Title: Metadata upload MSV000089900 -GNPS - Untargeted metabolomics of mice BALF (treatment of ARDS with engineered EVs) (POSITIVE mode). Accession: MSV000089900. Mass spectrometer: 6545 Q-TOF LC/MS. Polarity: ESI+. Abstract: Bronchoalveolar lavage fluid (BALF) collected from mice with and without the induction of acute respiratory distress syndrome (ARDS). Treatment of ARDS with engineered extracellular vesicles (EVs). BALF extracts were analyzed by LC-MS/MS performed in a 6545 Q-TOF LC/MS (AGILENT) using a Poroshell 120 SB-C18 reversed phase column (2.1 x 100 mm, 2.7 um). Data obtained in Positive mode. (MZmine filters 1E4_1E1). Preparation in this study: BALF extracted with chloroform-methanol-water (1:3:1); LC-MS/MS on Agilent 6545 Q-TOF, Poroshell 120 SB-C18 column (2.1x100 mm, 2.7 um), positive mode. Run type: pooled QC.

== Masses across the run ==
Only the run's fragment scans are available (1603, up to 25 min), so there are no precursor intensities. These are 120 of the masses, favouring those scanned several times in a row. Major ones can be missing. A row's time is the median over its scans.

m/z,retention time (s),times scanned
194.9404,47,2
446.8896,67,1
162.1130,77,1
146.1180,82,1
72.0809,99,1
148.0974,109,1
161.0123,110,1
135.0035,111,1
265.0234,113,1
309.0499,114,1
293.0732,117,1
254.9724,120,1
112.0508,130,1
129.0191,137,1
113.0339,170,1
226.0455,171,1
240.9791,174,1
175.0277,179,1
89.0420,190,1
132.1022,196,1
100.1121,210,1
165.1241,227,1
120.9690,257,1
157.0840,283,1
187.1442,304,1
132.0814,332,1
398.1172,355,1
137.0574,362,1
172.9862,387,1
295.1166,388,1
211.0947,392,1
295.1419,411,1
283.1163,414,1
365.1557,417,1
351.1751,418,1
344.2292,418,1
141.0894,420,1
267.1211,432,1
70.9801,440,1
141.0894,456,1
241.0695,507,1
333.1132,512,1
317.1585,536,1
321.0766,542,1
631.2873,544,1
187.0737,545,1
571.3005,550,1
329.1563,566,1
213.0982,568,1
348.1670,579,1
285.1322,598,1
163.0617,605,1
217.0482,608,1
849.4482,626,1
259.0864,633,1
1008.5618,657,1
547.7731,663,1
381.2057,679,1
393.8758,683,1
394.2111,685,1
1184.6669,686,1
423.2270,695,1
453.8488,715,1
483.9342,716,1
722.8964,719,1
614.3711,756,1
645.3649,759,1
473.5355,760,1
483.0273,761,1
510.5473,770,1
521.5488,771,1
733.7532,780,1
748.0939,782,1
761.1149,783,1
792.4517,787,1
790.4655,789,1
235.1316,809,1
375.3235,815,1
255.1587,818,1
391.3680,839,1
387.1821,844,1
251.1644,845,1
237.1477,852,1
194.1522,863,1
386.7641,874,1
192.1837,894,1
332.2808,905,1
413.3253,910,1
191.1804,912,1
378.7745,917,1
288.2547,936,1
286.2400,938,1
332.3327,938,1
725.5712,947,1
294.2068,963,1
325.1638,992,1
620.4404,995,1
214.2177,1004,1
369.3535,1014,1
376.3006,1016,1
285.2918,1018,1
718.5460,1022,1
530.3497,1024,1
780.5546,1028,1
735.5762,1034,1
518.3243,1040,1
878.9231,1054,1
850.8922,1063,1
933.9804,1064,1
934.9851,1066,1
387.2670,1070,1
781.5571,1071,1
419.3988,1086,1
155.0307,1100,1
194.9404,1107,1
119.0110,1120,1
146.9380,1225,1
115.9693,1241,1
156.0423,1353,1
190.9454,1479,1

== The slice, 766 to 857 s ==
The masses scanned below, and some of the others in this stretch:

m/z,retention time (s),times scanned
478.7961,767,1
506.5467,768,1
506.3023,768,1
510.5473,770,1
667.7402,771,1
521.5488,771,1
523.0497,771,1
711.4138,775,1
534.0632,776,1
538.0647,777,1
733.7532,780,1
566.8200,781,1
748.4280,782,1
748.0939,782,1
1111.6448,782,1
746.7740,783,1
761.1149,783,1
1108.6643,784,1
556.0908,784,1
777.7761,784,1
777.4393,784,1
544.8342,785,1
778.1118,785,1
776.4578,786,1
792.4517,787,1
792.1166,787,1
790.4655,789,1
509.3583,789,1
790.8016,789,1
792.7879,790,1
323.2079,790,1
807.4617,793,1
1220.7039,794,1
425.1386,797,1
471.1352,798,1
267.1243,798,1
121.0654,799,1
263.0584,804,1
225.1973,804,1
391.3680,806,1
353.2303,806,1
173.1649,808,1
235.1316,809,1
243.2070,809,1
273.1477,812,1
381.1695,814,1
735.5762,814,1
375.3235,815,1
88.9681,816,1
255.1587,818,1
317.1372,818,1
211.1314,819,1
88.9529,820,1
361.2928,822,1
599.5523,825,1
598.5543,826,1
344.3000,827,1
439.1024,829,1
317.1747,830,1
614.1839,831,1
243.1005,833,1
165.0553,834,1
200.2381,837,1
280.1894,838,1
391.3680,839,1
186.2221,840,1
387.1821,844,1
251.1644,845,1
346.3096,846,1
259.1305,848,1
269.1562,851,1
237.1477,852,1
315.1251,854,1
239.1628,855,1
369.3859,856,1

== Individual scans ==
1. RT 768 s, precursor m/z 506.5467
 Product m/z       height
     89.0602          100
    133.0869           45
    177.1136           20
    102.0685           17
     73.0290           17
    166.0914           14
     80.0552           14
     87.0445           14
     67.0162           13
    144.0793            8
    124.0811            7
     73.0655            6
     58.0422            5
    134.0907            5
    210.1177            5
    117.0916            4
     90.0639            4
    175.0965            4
No confident formula. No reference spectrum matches.

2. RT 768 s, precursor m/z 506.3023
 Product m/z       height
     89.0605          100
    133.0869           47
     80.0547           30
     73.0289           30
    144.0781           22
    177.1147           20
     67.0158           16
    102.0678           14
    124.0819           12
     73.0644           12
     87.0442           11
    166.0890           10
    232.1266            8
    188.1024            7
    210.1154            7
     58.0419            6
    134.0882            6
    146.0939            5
No confident formula. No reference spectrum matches.

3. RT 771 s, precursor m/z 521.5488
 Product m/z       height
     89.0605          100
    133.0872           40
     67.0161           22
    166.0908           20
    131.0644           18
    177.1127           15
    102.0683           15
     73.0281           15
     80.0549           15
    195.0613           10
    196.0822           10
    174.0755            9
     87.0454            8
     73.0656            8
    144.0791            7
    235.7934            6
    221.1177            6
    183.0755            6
No confident formula. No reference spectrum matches.

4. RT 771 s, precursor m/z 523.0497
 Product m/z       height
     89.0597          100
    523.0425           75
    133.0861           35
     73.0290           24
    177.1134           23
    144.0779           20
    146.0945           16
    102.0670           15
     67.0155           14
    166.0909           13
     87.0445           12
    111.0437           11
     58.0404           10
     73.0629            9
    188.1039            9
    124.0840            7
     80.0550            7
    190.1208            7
No confident formula. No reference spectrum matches.

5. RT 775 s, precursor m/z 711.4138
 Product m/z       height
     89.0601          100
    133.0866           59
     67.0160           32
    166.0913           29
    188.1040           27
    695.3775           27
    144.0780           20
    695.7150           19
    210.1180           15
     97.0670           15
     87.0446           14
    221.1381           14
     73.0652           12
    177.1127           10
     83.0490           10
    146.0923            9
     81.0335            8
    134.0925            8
No confident formula. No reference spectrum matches.

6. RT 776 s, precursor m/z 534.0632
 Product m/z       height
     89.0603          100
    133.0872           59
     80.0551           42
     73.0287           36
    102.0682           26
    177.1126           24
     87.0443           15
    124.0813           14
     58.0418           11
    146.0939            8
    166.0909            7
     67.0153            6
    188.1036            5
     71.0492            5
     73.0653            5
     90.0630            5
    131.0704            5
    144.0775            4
No confident formula. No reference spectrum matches.

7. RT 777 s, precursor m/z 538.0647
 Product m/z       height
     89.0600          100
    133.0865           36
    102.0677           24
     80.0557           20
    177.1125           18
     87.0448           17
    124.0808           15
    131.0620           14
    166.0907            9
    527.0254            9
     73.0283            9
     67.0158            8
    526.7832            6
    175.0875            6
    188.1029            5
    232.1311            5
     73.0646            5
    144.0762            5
No confident formula. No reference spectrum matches.

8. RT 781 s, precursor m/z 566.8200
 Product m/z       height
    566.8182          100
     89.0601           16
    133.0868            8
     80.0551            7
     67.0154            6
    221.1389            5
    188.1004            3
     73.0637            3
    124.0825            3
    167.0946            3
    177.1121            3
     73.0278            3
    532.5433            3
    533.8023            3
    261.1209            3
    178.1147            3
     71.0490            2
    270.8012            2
No confident formula. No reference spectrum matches.

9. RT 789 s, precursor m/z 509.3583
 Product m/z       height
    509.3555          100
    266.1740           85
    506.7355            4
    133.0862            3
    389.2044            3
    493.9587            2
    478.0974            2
Best ion formula, uncertain: C26H50N2NaO6+. Another ion of the same compound would help confirm this. Estimated probability 0.66.
Peak formulas, by exact mass:
266.1740: C13H25NNaO3+
509.3555: C26H50N2NaO6+ precursor

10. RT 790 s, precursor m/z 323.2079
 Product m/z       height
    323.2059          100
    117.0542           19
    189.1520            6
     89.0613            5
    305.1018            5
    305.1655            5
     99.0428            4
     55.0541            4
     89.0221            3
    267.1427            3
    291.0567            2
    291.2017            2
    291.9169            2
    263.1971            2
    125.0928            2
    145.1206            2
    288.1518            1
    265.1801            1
The ion is C15H31O7+. A better scan would help confirm this.

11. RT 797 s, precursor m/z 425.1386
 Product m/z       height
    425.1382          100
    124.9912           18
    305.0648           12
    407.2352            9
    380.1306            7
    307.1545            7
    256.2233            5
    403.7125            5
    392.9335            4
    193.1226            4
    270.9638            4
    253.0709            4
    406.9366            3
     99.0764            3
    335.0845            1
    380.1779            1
The ion is C22H26KO6+. Another ion of the same compound would help confirm this.

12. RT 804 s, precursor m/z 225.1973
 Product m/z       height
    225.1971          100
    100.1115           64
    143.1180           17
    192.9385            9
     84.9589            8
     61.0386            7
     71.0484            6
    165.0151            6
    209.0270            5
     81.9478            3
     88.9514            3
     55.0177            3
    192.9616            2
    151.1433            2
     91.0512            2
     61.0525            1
Dicyclohexylurea, O=C(NC1CCCCC1)NC1CCCCC1; C13H24N2O, [M+H]+. No standard was run. Estimated probability 0.91. Class: Organic carbonic acids and derivatives. A better scan would help confirm this.
Peak formulas, by exact mass:
55.0177: C3H3O+
71.0484: C4H7O+
100.1115: C6H14N+ (*NC1CCCCC1)
143.1180: C7H15N2O+ (*NC(=O)NC1CCCCC1)
225.1971: C13H25N2O+ precursor
Chance of each structure for C13H24N2O [M+H]+:
Dicyclohexylurea, O=C(NC1CCCCC1)NC1CCCCC1 (91%)
none of these (9%)

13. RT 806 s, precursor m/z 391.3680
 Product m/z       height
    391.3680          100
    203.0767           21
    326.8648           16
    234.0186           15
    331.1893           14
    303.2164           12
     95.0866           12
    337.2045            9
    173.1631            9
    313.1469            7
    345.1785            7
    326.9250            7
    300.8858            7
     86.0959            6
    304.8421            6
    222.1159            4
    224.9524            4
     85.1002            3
No confident formula. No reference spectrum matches.

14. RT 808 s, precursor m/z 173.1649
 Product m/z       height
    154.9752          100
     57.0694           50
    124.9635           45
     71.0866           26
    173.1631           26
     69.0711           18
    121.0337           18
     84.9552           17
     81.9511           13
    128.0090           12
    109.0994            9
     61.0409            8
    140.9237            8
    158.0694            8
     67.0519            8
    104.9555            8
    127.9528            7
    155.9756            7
Best ion formula, uncertain: C9H21N2O+. A better scan would help confirm this. Much of the strong signal is not assigned to this ion.

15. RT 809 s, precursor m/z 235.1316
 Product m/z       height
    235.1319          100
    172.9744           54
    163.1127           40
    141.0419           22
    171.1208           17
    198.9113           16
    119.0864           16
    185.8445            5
Best ion formula, uncertain: C12H20NaO3+. A better scan would help confirm this.

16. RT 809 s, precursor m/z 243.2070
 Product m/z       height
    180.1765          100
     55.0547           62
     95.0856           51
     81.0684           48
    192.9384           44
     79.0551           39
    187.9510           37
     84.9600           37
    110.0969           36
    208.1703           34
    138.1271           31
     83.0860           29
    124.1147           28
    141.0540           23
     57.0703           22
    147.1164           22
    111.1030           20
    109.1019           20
Neutral losses: H2O + NH3 to 208.1703. No confident formula. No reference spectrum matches.

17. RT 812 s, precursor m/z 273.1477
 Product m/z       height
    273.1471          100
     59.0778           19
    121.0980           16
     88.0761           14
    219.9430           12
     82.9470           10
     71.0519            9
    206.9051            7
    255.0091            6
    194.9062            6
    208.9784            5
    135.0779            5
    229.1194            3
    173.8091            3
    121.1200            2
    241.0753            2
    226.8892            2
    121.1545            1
Best ion formula, uncertain: C15H22NaO3+. Another ion of the same compound would help confirm this.

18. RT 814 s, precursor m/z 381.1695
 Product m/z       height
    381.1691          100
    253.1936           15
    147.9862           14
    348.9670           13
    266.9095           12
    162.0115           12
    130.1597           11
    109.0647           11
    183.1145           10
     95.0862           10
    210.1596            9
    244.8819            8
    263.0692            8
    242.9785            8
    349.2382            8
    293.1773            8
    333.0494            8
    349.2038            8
Best ion formula, uncertain: C21H26NaO5+.

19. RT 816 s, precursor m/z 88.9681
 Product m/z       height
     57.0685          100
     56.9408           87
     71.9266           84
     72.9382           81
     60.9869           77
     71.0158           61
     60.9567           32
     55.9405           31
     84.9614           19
Reads as inorganic or metal-containing ion. Estimated probability 0.80.

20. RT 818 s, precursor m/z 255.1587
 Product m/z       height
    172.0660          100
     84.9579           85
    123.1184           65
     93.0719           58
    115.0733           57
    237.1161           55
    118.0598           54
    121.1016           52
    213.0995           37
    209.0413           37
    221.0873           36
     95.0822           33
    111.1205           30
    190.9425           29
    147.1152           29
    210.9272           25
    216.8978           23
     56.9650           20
Best ion formula, uncertain: C14H23O4+. This spectrum alone may not be enough to confirm it. Much of the strong signal is not assigned to this ion.

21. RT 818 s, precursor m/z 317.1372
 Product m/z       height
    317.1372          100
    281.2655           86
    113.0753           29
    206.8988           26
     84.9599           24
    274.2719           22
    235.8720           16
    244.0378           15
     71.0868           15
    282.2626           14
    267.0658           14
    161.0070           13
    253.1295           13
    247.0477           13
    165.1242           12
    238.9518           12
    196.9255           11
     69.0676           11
No confident formula. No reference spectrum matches.

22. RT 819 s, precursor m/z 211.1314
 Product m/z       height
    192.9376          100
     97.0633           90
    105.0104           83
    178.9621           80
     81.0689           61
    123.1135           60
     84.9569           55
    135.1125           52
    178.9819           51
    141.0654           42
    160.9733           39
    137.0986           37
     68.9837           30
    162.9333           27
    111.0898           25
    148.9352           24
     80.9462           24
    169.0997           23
No confident formula. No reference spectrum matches.

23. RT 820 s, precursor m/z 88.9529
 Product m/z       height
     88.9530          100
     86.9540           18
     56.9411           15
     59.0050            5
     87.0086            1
Reads as inorganic or metal-containing ion. Estimated probability 0.80.

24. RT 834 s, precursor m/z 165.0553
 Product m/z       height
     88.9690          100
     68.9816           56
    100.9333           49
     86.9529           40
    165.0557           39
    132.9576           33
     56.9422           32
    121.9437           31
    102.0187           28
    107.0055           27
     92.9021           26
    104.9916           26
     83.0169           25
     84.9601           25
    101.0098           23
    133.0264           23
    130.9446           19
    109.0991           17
Best ion formula, uncertain: C9H9O3+. Another ion of the same compound would help confirm this. Much of the strong signal is not assigned to this ion.

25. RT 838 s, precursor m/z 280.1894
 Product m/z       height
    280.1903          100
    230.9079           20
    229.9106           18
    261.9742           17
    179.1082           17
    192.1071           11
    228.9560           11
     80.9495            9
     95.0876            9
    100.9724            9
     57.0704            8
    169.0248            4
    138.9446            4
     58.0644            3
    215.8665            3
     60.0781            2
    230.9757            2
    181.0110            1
No confident formula. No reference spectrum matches.

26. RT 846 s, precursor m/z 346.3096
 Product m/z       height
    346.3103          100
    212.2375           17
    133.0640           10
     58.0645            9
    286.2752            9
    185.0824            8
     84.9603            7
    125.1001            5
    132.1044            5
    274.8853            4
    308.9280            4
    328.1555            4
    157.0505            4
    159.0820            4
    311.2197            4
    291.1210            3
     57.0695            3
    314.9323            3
Best ion formula, uncertain: C23H40NO+. A better scan would help confirm this.

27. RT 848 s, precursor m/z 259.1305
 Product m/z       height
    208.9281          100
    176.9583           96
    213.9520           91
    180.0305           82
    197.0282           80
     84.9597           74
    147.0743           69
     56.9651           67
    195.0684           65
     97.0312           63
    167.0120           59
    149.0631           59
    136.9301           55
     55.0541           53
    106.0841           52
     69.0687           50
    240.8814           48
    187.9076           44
No confident formula. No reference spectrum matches.

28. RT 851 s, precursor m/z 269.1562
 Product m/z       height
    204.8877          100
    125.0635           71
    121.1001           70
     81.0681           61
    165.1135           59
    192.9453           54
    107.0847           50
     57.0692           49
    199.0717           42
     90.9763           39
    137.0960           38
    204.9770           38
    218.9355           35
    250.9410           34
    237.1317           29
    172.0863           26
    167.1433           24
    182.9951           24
No confident formula. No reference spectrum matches.

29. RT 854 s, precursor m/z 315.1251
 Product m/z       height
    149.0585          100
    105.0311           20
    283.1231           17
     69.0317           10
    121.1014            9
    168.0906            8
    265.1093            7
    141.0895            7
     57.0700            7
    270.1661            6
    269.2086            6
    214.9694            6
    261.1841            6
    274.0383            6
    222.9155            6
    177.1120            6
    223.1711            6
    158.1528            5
Best ion formula, uncertain: C18H19O5+.

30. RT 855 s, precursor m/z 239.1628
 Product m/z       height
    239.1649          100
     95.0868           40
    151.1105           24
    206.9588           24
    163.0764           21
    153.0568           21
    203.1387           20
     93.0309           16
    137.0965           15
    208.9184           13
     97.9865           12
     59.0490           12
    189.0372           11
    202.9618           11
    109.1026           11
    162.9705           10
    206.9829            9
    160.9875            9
No confident formula. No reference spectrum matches.

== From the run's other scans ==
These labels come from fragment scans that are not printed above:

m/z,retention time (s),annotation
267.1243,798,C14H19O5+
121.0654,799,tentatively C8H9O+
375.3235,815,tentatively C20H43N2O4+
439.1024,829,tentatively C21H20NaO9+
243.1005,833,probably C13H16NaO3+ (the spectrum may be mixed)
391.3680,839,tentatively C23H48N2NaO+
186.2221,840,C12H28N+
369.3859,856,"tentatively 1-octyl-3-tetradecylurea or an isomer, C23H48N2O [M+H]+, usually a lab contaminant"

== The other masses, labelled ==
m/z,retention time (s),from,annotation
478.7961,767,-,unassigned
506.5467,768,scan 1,unassigned
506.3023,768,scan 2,unassigned
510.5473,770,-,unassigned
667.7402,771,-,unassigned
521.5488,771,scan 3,unassigned
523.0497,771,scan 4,unassigned
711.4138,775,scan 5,unassigned
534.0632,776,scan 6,unassigned
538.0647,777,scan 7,unassigned
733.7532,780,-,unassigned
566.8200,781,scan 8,unassigned
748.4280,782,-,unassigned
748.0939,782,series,"probably a PEG-type polymer or detergent, one of a series with steps of C2H4O"
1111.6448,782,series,"probably a PEG-type polymer or detergent, one of a series with steps of C2H4O"
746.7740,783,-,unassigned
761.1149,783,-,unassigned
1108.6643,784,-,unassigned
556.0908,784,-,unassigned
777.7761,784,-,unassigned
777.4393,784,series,"probably a PEG-type polymer or detergent, one of a series with steps of C2H4O"
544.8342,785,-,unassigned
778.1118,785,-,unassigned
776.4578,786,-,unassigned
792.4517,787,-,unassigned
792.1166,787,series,"probably a PEG-type polymer or detergent, one of a series with steps of C2H4O"
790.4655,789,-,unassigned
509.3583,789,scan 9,tentatively C26H50N2NaO6+
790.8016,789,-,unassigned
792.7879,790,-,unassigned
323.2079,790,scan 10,probably C15H31O7+
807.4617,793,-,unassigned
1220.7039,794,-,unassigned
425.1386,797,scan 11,probably C22H26KO6+
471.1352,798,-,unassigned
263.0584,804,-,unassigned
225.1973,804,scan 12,"likely Dicyclohexylurea, C13H24N2O [M+H]+, usually a lab contaminant"
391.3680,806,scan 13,unassigned
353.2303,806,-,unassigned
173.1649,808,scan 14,tentatively C9H21N2O+ (the spectrum may be mixed)
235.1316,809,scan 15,tentatively C12H20NaO3+
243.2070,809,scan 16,unassigned
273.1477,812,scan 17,tentatively C15H22NaO3+
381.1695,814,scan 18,tentatively C21H26NaO5+
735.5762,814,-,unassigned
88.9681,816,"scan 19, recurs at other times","probably an inorganic or metal-containing ion (perhaps background, or a peak's tail)"
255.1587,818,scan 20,tentatively C14H23O4+ (the spectrum may be mixed)
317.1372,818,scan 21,unassigned
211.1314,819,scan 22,unassigned
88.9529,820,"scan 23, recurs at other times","probably an inorganic or metal-containing ion (perhaps background, or a peak's tail)"
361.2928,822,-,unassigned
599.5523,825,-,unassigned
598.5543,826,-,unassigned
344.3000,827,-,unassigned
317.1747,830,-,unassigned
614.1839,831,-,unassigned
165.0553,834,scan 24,tentatively C9H9O3+ (the spectrum may be mixed)
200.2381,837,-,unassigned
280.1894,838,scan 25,unassigned
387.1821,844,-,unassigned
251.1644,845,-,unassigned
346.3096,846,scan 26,tentatively C23H40NO+
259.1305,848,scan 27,unassigned
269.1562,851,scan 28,unassigned
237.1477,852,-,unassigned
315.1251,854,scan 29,tentatively C18H19O5+
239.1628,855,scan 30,unassigned